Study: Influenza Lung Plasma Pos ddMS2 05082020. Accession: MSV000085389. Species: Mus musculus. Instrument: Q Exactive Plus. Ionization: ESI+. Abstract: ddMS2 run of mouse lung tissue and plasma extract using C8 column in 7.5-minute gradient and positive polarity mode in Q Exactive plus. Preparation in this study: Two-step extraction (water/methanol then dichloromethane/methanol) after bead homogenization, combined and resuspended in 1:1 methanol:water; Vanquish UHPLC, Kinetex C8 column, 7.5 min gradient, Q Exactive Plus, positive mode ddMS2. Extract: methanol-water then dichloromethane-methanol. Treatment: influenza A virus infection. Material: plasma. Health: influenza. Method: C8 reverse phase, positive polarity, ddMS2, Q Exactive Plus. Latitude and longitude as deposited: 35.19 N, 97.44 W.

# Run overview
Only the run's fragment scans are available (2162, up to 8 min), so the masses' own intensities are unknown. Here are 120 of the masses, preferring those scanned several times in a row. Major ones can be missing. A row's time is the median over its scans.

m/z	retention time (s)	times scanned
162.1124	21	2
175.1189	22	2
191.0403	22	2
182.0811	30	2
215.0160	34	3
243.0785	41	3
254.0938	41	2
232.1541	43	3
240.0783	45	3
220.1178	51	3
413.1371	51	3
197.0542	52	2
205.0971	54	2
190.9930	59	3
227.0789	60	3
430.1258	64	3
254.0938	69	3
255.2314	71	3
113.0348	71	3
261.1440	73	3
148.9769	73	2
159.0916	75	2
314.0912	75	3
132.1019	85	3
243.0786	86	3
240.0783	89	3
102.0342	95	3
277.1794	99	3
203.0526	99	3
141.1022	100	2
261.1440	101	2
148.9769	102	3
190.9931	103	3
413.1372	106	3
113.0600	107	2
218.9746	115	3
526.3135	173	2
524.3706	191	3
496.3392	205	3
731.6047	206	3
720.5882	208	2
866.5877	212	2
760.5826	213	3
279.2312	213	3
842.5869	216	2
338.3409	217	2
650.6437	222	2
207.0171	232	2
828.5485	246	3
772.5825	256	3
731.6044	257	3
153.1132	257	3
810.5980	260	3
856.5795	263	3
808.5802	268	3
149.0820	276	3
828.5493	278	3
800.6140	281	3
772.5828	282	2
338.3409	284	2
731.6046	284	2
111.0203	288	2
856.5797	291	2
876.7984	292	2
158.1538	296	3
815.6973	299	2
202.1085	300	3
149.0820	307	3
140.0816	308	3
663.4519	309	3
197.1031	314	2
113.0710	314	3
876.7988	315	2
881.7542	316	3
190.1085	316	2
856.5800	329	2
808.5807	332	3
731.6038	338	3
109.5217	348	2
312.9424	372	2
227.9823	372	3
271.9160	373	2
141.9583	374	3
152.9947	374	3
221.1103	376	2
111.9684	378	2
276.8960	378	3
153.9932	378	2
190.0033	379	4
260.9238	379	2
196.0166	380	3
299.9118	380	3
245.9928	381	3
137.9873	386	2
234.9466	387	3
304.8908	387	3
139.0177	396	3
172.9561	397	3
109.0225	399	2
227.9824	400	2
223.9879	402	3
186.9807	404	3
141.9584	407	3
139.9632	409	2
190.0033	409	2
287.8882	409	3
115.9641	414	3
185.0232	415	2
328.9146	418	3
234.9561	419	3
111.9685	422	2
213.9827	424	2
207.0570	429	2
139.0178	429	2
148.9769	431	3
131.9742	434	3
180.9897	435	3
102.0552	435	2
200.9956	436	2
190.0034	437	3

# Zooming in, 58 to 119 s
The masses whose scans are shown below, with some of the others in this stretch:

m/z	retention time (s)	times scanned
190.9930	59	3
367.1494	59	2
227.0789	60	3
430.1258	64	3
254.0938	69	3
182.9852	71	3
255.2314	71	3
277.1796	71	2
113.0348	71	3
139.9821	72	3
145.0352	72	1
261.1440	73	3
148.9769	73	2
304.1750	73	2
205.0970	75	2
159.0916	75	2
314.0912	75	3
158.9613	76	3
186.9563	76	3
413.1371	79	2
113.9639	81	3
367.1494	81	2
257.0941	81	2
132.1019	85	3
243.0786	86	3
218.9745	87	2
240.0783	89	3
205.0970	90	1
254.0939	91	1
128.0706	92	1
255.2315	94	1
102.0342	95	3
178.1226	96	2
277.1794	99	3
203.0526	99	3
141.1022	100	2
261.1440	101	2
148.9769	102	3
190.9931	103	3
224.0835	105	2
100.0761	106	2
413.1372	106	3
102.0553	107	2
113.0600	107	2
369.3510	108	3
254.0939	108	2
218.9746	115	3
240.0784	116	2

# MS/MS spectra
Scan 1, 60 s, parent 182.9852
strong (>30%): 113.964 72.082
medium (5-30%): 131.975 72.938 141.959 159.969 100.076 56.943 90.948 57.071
Likely iron adduct ion: FeC5H7N2O2+. Estimated probability 0.82.

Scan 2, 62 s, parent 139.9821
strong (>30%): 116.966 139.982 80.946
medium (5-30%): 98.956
Likely inorganic or metal-containing ion. Estimated probability 0.80.

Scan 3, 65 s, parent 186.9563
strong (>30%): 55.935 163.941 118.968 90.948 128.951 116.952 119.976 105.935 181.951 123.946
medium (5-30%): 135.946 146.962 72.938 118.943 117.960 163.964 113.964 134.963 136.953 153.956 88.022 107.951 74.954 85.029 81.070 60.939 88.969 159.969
Likely inorganic or metal-containing ion. Estimated probability 0.80.

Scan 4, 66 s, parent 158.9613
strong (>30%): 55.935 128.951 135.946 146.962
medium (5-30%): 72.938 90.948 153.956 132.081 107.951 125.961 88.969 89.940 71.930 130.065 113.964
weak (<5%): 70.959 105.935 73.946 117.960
Likely salt cluster ion. Estimated probability 0.80.

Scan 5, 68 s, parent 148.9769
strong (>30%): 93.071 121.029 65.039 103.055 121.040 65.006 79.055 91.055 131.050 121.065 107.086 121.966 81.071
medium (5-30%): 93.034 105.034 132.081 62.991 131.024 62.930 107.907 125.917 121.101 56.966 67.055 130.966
Mass differences fit H2O to 130.966, HCN to 121.966. No formula scored well. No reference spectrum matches.

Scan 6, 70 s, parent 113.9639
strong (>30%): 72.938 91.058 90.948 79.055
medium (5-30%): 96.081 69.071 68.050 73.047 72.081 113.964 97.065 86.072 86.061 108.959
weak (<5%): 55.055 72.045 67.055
Likely iron adduct ion: FeC2H4NO+. Estimated probability 0.97.

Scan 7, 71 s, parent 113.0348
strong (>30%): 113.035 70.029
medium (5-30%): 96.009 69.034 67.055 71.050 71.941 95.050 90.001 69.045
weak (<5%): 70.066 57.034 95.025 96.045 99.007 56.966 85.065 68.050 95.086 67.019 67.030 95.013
[M+H]+ of C4H4N2O2; best candidate, uncertain: Uracil, O=c1cc[nH]c(=O)[nH]1. Estimated probability 0.54.
Fragment ions:
- m/z 57.034 C3H5O+ (CN2O lost)
- m/z 67.030 C3H3N2+ (CH2O2 lost)
- m/z 69.045 C3H5N2+ (CO2 lost)
- m/z 70.029 C3H4NO+ (HNCO lost)
- m/z 95.025 C4H3N2O+ (H2O lost)
- m/z 96.009 C4H2NO2+ (NH3 lost)
- m/z 113.035 precursor
Chance of each structure for C4H4N2O2 [M+H]+:
- Uracil, O=c1cc[nH]c(=O)[nH]1: 54%
- other: 46%

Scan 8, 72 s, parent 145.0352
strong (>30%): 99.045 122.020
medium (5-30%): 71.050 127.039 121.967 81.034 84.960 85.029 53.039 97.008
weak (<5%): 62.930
No formula scored well. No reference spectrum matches.

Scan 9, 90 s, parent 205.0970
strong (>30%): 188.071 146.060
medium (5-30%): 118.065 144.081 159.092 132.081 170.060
[M+H]+ of Tryptophan (C11H12N2O2); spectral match. NC(Cc1c[nH]c2ccccc12)C(=O)O Could also be O=C(O)CNCc1c[nH]c2ccccc12.
Fragment ions:
- m/z 118.065 C8H8N+ (C3H5NO2 lost)
- m/z 132.081 C9H10N+ (C2H3NO2 lost)
- m/z 144.081 C10H10N+ (CH3NO2 lost)
- m/z 146.060 C9H8NO+ (C2H5NO lost)
- m/z 159.092 C10H11N2+ (CH2O2 lost)
- m/z 170.060 C11H8NO+ (H2O + NH3 lost)
- m/z 188.071 C11H10NO2+ (NH3 lost)

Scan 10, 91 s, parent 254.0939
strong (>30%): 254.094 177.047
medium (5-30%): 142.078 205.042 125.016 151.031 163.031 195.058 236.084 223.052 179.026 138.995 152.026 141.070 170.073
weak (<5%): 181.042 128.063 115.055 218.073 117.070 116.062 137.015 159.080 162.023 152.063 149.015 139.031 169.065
Ion C13H17ClNO2+, likely [M+H]+ of C13H16ClNO2; structure open. Estimated probability 0.95.
Fragment ions:
- m/z 115.055 C9H7+
- m/z 117.070 C9H9+
- m/z 125.016 C7H6Cl+
- m/z 128.063 C10H8+•
- m/z 137.015 C8H6Cl+
- m/z 138.995 C7H4ClO+
- m/z 139.031 C8H8Cl+
- m/z 141.070 C11H9+
- m/z 142.078 C11H10+•
- m/z 149.015 C9H6Cl+
- m/z 151.031 C9H8Cl+
- m/z 152.026 C8H7ClN+
- m/z 159.080 C11H11O+ (C2H6ClNO lost)
- m/z 163.031 C10H8Cl+ (C3H9NO2 lost)
- m/z 170.073 C9H13ClN+ (C4H4O2 lost)
- m/z 177.047 C11H10Cl+ (C2H7NO2 lost)
- m/z 179.026 C10H8ClO+ (C3H9NO lost)
- m/z 181.042 C10H10ClO+ (C3H7NO lost)
- m/z 195.058 C11H12ClO+ (C2H5NO lost)
- m/z 205.042 C12H10ClO+
- m/z 223.052 C12H12ClO2+ (CH5N lost)
- m/z 236.084 C13H15ClNO+ (H2O lost)
- m/z 254.094 precursor
Chance of each structure for C13H16ClNO2 [M+H]+:
- Cyclohexanone, 2-(2-chlorophenyl)-6-hydroxy-2-(methylamino), CNC1(c2ccccc2Cl)CCCC(O)C1=O: 29%
- CNC1(c2ccccc2Cl)CCC(O)CC1=O: 18%
- 4-Hydroxyketamine, CNC1(c2ccccc2Cl)CC(O)CCC1=O: 13%
- other: 40%

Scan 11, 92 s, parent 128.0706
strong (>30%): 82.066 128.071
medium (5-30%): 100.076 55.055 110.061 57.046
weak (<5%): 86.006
Composition C6H10NO2+; not identified further. Estimated probability 1.00.
Fragment ions:
- m/z 55.055 C4H7+ (C2H3NO2 lost)
- m/z 82.066 C5H8N+ (CH2O2 lost)
- m/z 100.076 C5H10NO+ (CO lost)
- m/z 110.061 C6H8NO+ (H2O lost)
- m/z 128.071 precursor

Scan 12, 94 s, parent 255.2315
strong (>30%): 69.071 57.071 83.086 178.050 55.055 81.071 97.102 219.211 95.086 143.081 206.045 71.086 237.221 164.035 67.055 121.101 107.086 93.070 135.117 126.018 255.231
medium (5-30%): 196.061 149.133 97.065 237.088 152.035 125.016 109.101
Composition C16H31O2+; not identified further. Estimated probability 1.00.
Fragment ions:
- m/z 55.055 C4H7+
- m/z 57.071 C4H9+
- m/z 67.055 C5H7+
- m/z 69.071 C5H9+
- m/z 71.086 C5H11+
- m/z 81.071 C6H9+
- m/z 83.086 C6H11+
- m/z 93.070 C7H9+
- m/z 95.086 C7H11+
- m/z 97.065 C6H9O+
- m/z 97.102 C7H13+
- m/z 107.086 C8H11+
- m/z 109.101 C8H13+
- m/z 121.101 C9H13+
- m/z 135.117 C10H15+
- m/z 219.211 C16H27+ (2 H2O lost)
- m/z 237.221 C16H29O+ (H2O lost)
- m/z 255.231 precursor

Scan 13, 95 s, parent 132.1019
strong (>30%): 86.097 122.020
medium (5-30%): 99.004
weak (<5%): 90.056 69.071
Ion C6H14NO2+, likely [M+H]+ of C6H13NO2; structure open. Estimated probability 0.99. Likely class: Carboxylic acids and derivatives.
Fragment ions:
- m/z 69.071 C5H9+ (CH5NO2 lost)
- m/z 86.097 C5H12N+ (CH2O2 lost)
- m/z 90.056 C3H8NO2+ (C3H6 lost)
Chance of each structure for C6H13NO2 [M+H]+:
- Leucine, CC(C)CC(N)C(=O)O: 25%
- Isoleucine, CCC(C)C(N)C(=O)O: 13%
- Norleucine, CCCCC(N)C(=O)O: 3%
- other: 59%

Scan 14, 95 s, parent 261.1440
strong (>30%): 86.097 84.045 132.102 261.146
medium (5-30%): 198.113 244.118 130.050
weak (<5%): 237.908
Neutral formula C11H20N2O5 ([M+H]+); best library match gamma-Glutamylleucine, SMILES CC(C)CC(NC(=O)CCC(N)C(=O)O)C(=O)O. Isomers are not excluded.
Fragment ions:
- m/z 84.045 C4H6NO+
- m/z 86.097 C5H12N+
- m/z 130.050 C5H8NO3+
- m/z 132.102 C6H14NO2+
- m/z 198.113 C10H16NO3+ (CH5NO2 lost)
- m/z 261.146 precursor

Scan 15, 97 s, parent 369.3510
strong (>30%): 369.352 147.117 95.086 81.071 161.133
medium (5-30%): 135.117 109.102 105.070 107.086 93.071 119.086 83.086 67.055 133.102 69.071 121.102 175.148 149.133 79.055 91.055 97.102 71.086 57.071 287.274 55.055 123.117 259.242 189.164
Composition C27H45+; not identified further. Estimated probability 1.00. Likely class: Steroids and steroid derivatives.
Fragment ions:
- m/z 55.055 C4H7+
- m/z 57.071 C4H9+
- m/z 67.055 C5H7+
- m/z 69.071 C5H9+
- m/z 71.086 C5H11+
- m/z 79.055 C6H7+
- m/z 81.071 C6H9+
- m/z 83.086 C6H11+
- m/z 91.055 C7H7+
- m/z 93.071 C7H9+
- m/z 95.086 C7H11+
- m/z 97.102 C7H13+
- m/z 105.070 C8H9+
- m/z 107.086 C8H11+
- m/z 109.102 C8H13+
- m/z 119.086 C9H11+
- m/z 121.102 C9H13+
- m/z 123.117 C9H15+
- m/z 133.102 C10H13+
- m/z 135.117 C10H15+
- m/z 147.117 C11H15+
- m/z 149.133 C11H17+
- m/z 161.133 C12H17+
- m/z 175.148 C13H19+
- m/z 189.164 C14H21+
- m/z 259.242 C19H31+
- m/z 287.274 C21H35+ (C6H10 lost)
- m/z 369.352 precursor

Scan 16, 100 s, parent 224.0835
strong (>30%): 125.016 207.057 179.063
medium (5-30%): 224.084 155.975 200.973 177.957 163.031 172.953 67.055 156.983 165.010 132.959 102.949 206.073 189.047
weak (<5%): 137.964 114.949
Composition C12H15ClNO+; not identified further. Estimated probability 1.00.
Fragment ions:
- m/z 67.055 C5H7+
- m/z 125.016 C7H6Cl+ (C5H9NO lost)
- m/z 163.031 C10H8Cl+ (C2H7NO lost)
- m/z 165.010 C9H6ClO+ (C3H9N lost)
- m/z 179.063 C11H12Cl+ (CH3NO lost)
- m/z 189.047 C12H10Cl+ (H2O + NH3 lost)
- m/z 206.073 C12H13ClN+ (H2O lost)
- m/z 207.057 C12H12ClO+ (NH3 lost)
- m/z 224.084 precursor

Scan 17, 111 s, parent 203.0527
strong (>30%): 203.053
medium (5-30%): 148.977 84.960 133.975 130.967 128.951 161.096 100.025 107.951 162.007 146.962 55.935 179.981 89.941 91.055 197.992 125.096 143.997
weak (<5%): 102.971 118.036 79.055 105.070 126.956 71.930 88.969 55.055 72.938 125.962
Likely inorganic or metal-containing ion. Estimated probability 0.80.

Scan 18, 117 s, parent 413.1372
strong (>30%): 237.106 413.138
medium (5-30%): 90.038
Ion C18H25N2O7S+, likely [M+H]+ of C18H24N2O7S; structure open. Estimated probability 0.78.
Fragment ions:
- m/z 90.038 C3H8NS+
- m/z 237.106 C12H17N2OS+
- m/z 413.138 precursor
Chance of each structure for C18H24N2O7S [M+H]+:
- Cc1cc(OC2OC(C(=O)O)C(O)C(O)C2O)cc(C)c1NC1=NCCCS1: 28%
- Cc1ccc(OC2OC(C(=O)O)C(O)C(O)C2O)c(C)c1NC1=NCCCS1: 26%
- other: 46%

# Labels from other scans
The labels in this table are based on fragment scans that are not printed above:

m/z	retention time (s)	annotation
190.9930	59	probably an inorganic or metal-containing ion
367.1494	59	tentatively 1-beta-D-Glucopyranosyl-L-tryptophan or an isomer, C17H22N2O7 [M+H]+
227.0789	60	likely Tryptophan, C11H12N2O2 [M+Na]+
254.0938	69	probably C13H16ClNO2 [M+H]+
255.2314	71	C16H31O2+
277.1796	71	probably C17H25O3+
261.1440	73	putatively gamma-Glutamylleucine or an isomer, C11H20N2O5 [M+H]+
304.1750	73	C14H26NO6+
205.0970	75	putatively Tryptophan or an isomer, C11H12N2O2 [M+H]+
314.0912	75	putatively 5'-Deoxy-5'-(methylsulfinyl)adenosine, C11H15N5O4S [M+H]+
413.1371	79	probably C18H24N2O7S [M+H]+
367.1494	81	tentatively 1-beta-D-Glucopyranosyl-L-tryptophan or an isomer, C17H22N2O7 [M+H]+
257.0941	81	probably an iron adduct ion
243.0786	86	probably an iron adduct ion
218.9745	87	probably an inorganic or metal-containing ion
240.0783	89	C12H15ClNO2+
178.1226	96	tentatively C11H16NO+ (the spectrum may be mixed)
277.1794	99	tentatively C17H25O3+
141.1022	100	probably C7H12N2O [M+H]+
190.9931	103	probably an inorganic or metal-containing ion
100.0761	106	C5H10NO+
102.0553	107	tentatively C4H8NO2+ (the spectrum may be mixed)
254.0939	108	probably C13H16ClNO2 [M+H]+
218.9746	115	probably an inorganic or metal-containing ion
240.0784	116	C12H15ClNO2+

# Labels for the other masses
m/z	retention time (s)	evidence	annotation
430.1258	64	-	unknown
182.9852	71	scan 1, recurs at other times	probably an iron adduct ion (perhaps background, or a peak's tail)
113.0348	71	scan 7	tentatively Uracil, C4H4N2O2 [M+H]+
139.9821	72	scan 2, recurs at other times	probably an inorganic or metal-containing ion (perhaps background, or a peak's tail)
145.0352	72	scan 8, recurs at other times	unknown (perhaps background, or a peak's tail)
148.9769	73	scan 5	unknown
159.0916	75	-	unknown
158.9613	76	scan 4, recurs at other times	probably a salt cluster ion (perhaps background, or a peak's tail)
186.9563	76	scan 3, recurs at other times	probably an inorganic or metal-containing ion (perhaps background, or a peak's tail)
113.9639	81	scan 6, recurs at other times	probably an iron adduct ion (perhaps background, or a peak's tail)
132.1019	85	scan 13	probably C6H13NO2 [M+H]+
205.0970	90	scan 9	putatively Tryptophan or an isomer, C11H12N2O2 [M+H]+
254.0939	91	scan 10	probably C13H16ClNO2 [M+H]+
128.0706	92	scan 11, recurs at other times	C6H10NO2+ (perhaps background, or a peak's tail)
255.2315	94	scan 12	C16H31O2+
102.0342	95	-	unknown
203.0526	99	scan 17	probably an inorganic or metal-containing ion
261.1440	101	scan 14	putatively gamma-Glutamylleucine or an isomer, C11H20N2O5 [M+H]+
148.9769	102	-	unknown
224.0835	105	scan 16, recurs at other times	C12H15ClNO+ (perhaps background, or a peak's tail)
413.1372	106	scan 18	probably C18H24N2O7S [M+H]+
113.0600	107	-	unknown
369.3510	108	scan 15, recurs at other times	C27H45+ (perhaps background, or a peak's tail)